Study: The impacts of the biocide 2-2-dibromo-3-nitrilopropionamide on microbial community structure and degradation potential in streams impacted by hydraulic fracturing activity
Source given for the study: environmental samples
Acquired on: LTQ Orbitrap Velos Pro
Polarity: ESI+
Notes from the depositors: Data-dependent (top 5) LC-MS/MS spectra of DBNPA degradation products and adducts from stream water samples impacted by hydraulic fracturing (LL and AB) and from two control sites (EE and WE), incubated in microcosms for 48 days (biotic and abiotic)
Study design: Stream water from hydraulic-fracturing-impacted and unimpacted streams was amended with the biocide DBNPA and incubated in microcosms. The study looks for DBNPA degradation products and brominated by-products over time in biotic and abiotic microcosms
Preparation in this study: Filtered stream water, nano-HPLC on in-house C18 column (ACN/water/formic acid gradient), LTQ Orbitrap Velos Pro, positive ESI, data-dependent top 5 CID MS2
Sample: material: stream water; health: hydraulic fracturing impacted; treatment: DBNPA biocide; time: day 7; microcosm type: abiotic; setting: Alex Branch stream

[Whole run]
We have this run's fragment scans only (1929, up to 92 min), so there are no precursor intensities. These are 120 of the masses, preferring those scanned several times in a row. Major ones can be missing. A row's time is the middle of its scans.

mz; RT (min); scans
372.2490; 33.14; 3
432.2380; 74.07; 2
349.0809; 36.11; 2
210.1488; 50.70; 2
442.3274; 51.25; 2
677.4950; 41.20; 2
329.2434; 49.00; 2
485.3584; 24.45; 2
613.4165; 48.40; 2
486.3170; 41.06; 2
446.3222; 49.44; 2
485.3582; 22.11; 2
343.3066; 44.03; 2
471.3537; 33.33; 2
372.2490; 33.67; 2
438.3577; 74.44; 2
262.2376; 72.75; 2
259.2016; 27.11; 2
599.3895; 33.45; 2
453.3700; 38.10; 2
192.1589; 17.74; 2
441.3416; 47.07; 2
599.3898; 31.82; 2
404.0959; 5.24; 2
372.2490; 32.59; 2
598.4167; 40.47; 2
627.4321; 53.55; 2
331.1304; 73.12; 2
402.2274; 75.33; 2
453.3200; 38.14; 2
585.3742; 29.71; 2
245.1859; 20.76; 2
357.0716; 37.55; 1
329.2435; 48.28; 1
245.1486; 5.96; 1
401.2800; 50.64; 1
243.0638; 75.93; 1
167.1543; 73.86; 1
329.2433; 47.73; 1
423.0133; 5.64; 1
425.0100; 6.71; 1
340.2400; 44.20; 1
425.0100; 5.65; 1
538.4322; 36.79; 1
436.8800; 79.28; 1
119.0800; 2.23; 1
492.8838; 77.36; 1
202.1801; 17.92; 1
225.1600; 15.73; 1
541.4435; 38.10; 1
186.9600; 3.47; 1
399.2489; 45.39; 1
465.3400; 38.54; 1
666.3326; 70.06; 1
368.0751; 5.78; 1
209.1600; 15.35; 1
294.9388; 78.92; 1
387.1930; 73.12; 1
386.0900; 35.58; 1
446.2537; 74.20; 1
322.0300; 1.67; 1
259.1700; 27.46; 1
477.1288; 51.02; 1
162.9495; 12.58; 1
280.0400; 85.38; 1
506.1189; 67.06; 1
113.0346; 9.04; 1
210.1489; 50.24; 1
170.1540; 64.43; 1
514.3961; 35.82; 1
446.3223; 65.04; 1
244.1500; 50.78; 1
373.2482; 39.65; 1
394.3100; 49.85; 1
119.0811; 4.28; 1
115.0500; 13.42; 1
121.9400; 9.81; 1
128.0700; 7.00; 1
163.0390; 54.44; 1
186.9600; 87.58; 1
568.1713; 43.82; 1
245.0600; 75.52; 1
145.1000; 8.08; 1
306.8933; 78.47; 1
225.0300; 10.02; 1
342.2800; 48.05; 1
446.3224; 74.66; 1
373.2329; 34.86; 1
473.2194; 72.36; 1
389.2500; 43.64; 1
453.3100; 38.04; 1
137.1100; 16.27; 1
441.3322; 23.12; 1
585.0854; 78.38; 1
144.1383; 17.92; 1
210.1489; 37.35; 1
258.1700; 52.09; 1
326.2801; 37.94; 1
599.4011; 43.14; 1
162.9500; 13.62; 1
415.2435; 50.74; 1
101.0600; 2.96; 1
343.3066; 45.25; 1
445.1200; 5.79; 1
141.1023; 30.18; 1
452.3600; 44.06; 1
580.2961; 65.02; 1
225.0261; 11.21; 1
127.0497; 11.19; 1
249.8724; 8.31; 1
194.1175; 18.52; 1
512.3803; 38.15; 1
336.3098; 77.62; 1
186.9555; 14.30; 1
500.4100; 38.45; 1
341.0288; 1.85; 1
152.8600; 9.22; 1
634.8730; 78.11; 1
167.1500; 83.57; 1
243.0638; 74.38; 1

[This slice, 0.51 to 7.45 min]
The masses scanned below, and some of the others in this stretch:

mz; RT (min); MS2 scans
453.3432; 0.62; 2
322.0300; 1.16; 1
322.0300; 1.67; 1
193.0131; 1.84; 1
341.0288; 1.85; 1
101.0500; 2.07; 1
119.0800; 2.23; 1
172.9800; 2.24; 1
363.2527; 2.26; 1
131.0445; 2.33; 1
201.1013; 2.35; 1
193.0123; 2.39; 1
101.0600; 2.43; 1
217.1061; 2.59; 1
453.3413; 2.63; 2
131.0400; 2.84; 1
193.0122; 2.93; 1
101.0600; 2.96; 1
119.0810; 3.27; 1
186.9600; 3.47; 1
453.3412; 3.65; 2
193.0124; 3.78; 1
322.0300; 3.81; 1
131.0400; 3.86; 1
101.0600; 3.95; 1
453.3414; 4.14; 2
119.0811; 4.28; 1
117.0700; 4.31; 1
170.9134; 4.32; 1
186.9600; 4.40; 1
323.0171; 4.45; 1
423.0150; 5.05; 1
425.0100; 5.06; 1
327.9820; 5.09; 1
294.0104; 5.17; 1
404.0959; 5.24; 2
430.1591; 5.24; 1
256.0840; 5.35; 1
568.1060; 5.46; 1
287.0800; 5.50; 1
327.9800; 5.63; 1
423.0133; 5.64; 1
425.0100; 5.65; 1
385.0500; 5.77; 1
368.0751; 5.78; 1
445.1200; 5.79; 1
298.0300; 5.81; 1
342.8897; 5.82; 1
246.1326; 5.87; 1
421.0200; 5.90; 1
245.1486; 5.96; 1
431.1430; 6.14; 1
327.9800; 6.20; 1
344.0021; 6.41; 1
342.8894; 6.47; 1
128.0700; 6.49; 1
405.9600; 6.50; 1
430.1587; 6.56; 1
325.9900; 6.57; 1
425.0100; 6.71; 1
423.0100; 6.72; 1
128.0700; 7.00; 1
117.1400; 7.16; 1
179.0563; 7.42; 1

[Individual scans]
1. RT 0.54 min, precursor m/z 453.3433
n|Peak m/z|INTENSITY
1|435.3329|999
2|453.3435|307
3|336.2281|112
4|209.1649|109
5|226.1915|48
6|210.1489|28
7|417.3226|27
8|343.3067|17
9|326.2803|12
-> Tentatively O=C1CCCCC(=O)NCCCCCCNC(=O)CCCCC(=O)NCCCCCCN1 (C24H44N4O4, [M+H]+).
Annotated peaks: m/z 209.1649 C12H21N2O+ | m/z 226.1915 C12H24N3O+ | m/z 336.2281 C18H30N3O3+ (loss of C6H15NO) | m/z 435.3329 C24H43N4O3+ (loss of H2O) | m/z 453.3435 precursor
Possible structures for C24H44N4O4 [M+H]+ (probability): O=C1CCCCC(=O)NCCCCCCNC(=O)CCCCC(=O)NCCCCCCN1: 0.64 | O=C1CCCCCNC(=O)CCCCCNC(=O)CCCCCNC(=O)CCCCCN1: 0.08 | something else: 0.28

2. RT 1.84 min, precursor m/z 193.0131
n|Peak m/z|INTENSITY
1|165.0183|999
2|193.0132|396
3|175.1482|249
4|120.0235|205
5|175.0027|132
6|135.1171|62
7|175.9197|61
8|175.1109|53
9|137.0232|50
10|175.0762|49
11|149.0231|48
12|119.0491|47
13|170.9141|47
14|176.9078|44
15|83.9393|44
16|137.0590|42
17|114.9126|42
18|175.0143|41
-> Likely formula C9H4O5 ([M+H]+, ion C9H5O5+).
Annotated peaks: m/z 137.0232 C7H5O3+ (loss of C2O2) | m/z 149.0231 C8H5O3+ (loss of CO2) | m/z 165.0183 C8H5O4+ (loss of CO) | m/z 193.0132 precursor
Possible structures for C9H4O5 [M+H]+ (probability): Trimellitic anhydride, O=C(O)c1ccc2c(c1)C(=O)OC2=O: 0.46 | 3H-furo[3,4-f][1,2]benzodioxole-5,7-dione, O=C1OC(=O)c2cc3c(cc21)COO3: 0.12 | something else: 0.42

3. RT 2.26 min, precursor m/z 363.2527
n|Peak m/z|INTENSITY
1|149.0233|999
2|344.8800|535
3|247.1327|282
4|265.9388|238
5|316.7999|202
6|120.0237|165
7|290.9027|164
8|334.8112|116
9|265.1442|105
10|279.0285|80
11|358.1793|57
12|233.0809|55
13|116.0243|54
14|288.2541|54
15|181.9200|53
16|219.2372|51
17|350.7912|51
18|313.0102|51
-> Tentatively Diheptyl phthalate, CCCCCCCOC(=O)c1ccccc1C(=O)OCCCCCCC or a related isomer (C22H34O4, [M+H]+).

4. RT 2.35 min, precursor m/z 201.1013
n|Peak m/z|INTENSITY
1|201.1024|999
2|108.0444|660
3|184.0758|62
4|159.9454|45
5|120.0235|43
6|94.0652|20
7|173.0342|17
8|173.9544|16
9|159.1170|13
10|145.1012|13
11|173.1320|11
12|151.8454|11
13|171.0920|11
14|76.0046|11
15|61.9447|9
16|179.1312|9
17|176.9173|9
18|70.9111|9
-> Tentatively 4,4`-Oxydianiline, Nc1ccc(Oc2ccc(N)cc2)cc1 (C12H12N2O, [M+H]+). This spectrum alone may not be enough to confirm it.
Annotated peaks: m/z 108.0444 C6H6NO+ (loss of C6H7N) | m/z 184.0758 C12H10NO+ (loss of NH3) | m/z 201.1024 precursor
Possible structures for C12H12N2O [M+H]+ (probability): 4,4`-Oxydianiline, Nc1ccc(Oc2ccc(N)cc2)cc1: 0.57 | something else: 0.43

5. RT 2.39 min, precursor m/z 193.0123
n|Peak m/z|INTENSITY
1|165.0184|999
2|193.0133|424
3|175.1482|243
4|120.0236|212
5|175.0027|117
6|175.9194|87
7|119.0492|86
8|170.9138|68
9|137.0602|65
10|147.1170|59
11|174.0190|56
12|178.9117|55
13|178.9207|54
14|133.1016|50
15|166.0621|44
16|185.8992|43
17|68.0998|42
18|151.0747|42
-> Likely formula C9H4O5 ([M+H]+, ion C9H5O5+).
Annotated peaks: m/z 165.0184 C8H5O4+ (loss of CO) | m/z 193.0133 precursor
Possible structures for C9H4O5 [M+H]+ (probability): Trimellitic anhydride, O=C(O)c1ccc2c(c1)C(=O)OC2=O: 0.50 | 4-hydroxycyclohepta[c]furan-1,3,5-trione, O=C1OC(=O)c2c1cccc(=O)c2O: 0.04 | something else: 0.46

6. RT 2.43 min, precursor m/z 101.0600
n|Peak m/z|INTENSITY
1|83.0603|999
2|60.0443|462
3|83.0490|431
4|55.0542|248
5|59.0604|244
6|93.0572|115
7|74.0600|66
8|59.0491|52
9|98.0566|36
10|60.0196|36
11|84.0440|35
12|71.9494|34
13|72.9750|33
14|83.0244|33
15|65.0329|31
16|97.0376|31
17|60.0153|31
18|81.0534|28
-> Likely formula C5H8O2 ([M+H]+, ion C5H9O2+). Some main peaks are unassigned, so the spectrum may be mixed.

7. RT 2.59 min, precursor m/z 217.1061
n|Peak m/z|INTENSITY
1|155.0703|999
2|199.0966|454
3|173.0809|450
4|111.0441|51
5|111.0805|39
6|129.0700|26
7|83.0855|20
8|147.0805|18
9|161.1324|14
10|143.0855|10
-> Ion formula probably C10H17O5+. This spectrum alone may not be enough to confirm it.
Annotated peaks: m/z 111.0441 C6H7O2+ (loss of C4H10O3) | m/z 155.0703 C8H11O3+ (loss of C2H6O2) | m/z 173.0809 C8H13O4+ (loss of C2H4O) | m/z 199.0966 C10H15O4+ (loss of H2O)
Possible structures (probability): bis(2-hydroxyethyl) hexanedioate, O=C(CCCCC(=O)OCCO)OCCO as [M+H-H2O]+: 0.09 | Lactone G (AA-DEG), O=C1CCCCC(=O)OCCOCCO1 as [M+H]+: 0.09 | 6-[2-(2-hydroxyethoxy)ethoxy]-6-oxohexanoic acid, O=C(O)CCCCC(=O)OCCOCCO as [M+H-H2O]+: 0.06 | something else: 0.76

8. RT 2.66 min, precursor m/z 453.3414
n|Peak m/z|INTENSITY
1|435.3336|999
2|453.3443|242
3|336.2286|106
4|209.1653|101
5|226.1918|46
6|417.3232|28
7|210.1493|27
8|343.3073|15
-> Tentatively O=C1CCCCC(=O)NCCCCCCNC(=O)CCCCC(=O)NCCCCCCN1 (C24H44N4O4, [M+H]+). Class: Lactams.
Annotated peaks: m/z 209.1653 C12H21N2O+ | m/z 226.1918 C12H24N3O+ | m/z 336.2286 C18H30N3O3+ (loss of C6H15NO) | m/z 435.3336 C24H43N4O3+ (loss of H2O) | m/z 453.3443 precursor
Possible structures for C24H44N4O4 [M+H]+ (probability): O=C1CCCCC(=O)NCCCCCCNC(=O)CCCCC(=O)NCCCCCCN1: 0.64 | O=C1CCCCCNC(=O)CCCCCNC(=O)CCCCCNC(=O)CCCCCN1: 0.08 | something else: 0.28

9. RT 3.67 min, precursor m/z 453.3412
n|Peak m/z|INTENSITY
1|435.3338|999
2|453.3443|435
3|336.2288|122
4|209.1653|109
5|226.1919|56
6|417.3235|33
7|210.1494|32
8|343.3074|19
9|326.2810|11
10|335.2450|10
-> Tentatively O=C1CCCCC(=O)NCCCCCCNC(=O)CCCCC(=O)NCCCCCCN1 (C24H44N4O4, [M+H]+). Class: Lactams.
Annotated peaks: m/z 209.1653 C12H21N2O+ | m/z 226.1919 C12H24N3O+ | m/z 336.2288 C18H30N3O3+ (loss of C6H15NO) | m/z 435.3338 C24H43N4O3+ (loss of H2O) | m/z 453.3443 precursor
Possible structures for C24H44N4O4 [M+H]+ (probability): O=C1CCCCC(=O)NCCCCCCNC(=O)CCCCC(=O)NCCCCCCN1: 0.64 | O=C1CCCCCNC(=O)CCCCCNC(=O)CCCCCNC(=O)CCCCCN1: 0.08 | something else: 0.28

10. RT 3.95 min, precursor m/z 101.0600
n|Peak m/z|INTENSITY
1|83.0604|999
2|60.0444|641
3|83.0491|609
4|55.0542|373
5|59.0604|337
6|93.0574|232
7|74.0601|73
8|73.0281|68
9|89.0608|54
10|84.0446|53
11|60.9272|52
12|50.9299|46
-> Likely formula C5H8O2 ([M+H]+, ion C5H9O2+). Some main peaks are unassigned, so the spectrum may be mixed.

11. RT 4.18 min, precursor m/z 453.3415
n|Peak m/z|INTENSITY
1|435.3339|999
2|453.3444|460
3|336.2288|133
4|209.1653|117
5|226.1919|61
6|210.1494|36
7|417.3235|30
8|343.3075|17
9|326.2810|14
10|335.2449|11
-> Tentatively O=C1CCCCC(=O)NCCCCCCNC(=O)CCCCC(=O)NCCCCCCN1 (C24H44N4O4, [M+H]+). Class: Lactams.
Annotated peaks: m/z 209.1653 C12H21N2O+ | m/z 226.1919 C12H24N3O+ | m/z 336.2288 C18H30N3O3+ (loss of C6H15NO) | m/z 435.3339 C24H43N4O3+ (loss of H2O) | m/z 453.3444 precursor
Possible structures for C24H44N4O4 [M+H]+ (probability): O=C1CCCCC(=O)NCCCCCCNC(=O)CCCCC(=O)NCCCCCCN1: 0.64 | O=C1CCCCCNC(=O)CCCCCNC(=O)CCCCCNC(=O)CCCCCN1: 0.08 | something else: 0.28

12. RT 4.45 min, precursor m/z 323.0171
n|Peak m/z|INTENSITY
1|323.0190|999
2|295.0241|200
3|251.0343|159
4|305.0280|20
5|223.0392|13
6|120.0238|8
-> Candidate ion formulas, none certain: C9H11N2O9S+ 0.11.

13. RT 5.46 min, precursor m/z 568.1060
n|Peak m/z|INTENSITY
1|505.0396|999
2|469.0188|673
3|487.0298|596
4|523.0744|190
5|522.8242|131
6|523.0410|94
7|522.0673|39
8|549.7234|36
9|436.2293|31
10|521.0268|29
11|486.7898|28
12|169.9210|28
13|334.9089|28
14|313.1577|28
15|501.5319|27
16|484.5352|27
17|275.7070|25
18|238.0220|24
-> Candidate ion formulas, none certain: C27H22NO13+ 0.10.

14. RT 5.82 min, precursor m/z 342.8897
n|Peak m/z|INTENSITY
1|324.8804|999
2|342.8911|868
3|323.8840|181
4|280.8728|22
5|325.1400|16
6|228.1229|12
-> Reads as inorganic or metal-containing ion.

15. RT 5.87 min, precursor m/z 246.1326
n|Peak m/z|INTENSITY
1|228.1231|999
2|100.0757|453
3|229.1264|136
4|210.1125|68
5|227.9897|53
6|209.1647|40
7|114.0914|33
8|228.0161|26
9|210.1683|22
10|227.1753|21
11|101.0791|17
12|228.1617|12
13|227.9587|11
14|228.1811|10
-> Likely formula C11H19NO5 ([M+H]+, ion C11H20NO5+).
Annotated peaks: m/z 100.0757 C5H10NO+ (loss of C6H10O4) | m/z 210.1125 C11H16NO3+ (loss of 2 H2O) | m/z 228.1231 C11H18NO4+ (loss of H2O)

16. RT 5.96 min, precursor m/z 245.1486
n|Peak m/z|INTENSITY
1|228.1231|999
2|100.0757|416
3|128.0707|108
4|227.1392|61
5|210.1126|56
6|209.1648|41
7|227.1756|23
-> Composition C11H21N2O4+; not identified further.
Annotated peaks: m/z 100.0757 C5H10NO+ (loss of C6H11NO3) | m/z 128.0707 C6H10NO2+ (loss of C5H11NO2) | m/z 210.1126 C11H16NO3+ (loss of H2O + NH3) | m/z 227.1392 C11H19N2O3+ (loss of H2O) | m/z 228.1231 C11H18NO4+ (loss of NH3)

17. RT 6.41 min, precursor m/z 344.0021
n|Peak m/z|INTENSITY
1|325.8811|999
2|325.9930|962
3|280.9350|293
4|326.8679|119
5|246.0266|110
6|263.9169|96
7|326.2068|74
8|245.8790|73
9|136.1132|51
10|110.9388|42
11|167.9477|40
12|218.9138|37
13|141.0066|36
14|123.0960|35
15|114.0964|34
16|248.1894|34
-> Precursor loses H2O to 325.9930, H3PO4 to 246.0266.

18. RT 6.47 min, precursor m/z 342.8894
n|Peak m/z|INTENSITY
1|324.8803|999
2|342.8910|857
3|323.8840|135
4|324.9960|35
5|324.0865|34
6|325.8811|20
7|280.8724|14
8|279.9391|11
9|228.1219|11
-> Reads as inorganic or metal-containing ion.

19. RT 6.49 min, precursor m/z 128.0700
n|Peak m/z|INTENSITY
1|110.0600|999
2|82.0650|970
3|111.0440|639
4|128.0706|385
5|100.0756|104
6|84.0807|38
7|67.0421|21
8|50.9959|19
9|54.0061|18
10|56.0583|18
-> Composition C6H10NO2+; not identified further.
Annotated peaks: m/z 82.0650 C5H8N+ (loss of CH2O2) | m/z 100.0756 C5H10NO+ (loss of CO) | m/z 110.0600 C6H8NO+ (loss of H2O) | m/z 111.0440 C6H7O2+ (loss of NH3) | m/z 128.0706 precursor

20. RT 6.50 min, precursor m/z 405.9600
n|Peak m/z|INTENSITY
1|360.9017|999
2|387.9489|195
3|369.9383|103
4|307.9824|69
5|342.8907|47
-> Reads as inorganic or metal-containing ion.

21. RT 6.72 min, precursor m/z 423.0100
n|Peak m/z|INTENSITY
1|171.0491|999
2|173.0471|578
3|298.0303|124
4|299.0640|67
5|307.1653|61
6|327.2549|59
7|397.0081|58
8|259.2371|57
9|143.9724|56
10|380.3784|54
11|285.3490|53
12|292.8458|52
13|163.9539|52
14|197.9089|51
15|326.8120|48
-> Candidate ion formulas, none certain: C11H13N4O10P2+ 0.13.

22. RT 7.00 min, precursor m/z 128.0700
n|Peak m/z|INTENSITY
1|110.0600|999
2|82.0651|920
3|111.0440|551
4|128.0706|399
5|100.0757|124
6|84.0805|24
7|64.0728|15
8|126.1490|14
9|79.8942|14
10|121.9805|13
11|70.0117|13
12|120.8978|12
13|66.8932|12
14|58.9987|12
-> Composition C6H10NO2+; not identified further.
Annotated peaks: m/z 82.0651 C5H8N+ (loss of CH2O2) | m/z 100.0757 C5H10NO+ (loss of CO) | m/z 110.0600 C6H8NO+ (loss of H2O) | m/z 111.0440 C6H7O2+ (loss of NH3) | m/z 128.0706 precursor

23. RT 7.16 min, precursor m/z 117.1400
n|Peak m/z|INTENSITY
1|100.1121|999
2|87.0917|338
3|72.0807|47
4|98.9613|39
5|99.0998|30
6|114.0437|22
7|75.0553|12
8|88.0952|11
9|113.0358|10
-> Not annotated.

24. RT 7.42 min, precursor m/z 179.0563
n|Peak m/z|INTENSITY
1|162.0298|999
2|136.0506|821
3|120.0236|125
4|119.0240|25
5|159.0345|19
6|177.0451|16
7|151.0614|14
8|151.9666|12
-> Likely formula C7H6N4O2 ([M+H]+, ion C7H7N4O2+).
Annotated peaks: m/z 136.0506 C6H6N3O+ (loss of HNCO) | m/z 162.0298 C7H4N3O2+ (loss of NH3)

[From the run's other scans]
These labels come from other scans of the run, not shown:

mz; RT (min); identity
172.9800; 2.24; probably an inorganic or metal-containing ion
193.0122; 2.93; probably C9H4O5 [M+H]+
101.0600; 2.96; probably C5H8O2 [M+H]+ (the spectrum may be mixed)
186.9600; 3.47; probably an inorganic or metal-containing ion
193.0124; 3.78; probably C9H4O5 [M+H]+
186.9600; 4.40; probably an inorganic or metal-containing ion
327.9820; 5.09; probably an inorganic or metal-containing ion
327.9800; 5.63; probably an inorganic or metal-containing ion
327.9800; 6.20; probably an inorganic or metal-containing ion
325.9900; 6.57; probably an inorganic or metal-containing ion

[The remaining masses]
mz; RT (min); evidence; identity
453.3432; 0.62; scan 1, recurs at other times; tentatively O=C1CCCCC(=O)NCCCCCCNC(=O)CCCCC(=O)NCCCCCCN1, C24H44N4O4 [M+H]+, usually a lab contaminant (perhaps background, or a peak's tail)
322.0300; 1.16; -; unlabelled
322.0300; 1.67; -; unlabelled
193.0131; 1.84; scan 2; probably C9H4O5 [M+H]+
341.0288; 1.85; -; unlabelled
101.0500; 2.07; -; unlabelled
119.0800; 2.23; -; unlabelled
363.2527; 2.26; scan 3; tentatively Diheptyl phthalate or an isomer, C22H34O4 [M+H]+, usually a lab contaminant
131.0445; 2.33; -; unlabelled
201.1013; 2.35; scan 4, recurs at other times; tentatively 4,4`-Oxydianiline, C12H12N2O [M+H]+, usually a lab contaminant (perhaps background, or a peak's tail)
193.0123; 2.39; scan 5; probably C9H4O5 [M+H]+
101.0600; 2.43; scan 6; probably C5H8O2 [M+H]+ (the spectrum may be mixed)
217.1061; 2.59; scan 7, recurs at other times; tentatively C10H17O5+ (perhaps background, or a peak's tail)
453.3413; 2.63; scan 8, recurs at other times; tentatively O=C1CCCCC(=O)NCCCCCCNC(=O)CCCCC(=O)NCCCCCCN1, C24H44N4O4 [M+H]+, usually a lab contaminant (perhaps background, or a peak's tail)
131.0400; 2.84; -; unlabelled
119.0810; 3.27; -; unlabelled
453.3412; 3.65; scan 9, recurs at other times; tentatively O=C1CCCCC(=O)NCCCCCCNC(=O)CCCCC(=O)NCCCCCCN1, C24H44N4O4 [M+H]+, usually a lab contaminant (perhaps background, or a peak's tail)
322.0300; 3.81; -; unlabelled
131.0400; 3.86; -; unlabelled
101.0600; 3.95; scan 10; probably C5H8O2 [M+H]+ (the spectrum may be mixed)
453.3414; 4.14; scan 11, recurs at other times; tentatively O=C1CCCCC(=O)NCCCCCCNC(=O)CCCCC(=O)NCCCCCCN1, C24H44N4O4 [M+H]+, usually a lab contaminant (perhaps background, or a peak's tail)
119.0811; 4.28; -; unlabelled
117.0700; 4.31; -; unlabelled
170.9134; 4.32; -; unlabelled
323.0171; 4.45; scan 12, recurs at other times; unlabelled (perhaps background, or a peak's tail)
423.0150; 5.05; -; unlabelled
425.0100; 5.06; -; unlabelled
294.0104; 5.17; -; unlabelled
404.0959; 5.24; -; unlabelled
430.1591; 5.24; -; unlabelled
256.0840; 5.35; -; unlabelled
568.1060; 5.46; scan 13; unlabelled
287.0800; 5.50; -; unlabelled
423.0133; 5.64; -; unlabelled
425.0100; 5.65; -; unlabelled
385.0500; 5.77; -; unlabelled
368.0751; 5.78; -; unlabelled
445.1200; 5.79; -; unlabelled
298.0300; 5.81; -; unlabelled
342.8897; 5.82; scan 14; probably an inorganic or metal-containing ion
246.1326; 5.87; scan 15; probably C11H19NO5 [M+H]+
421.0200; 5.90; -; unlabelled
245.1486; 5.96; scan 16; C11H21N2O4+
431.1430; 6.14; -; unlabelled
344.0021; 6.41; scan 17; unlabelled
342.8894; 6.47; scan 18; probably an inorganic or metal-containing ion
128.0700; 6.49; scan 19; C6H10NO2+
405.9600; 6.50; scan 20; probably an inorganic or metal-containing ion
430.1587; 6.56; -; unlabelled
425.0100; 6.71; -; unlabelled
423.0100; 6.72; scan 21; unlabelled
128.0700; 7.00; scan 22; C6H10NO2+
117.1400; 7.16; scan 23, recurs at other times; unlabelled (perhaps background, or a peak's tail)
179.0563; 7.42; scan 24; probably C7H6N4O2 [M+H]+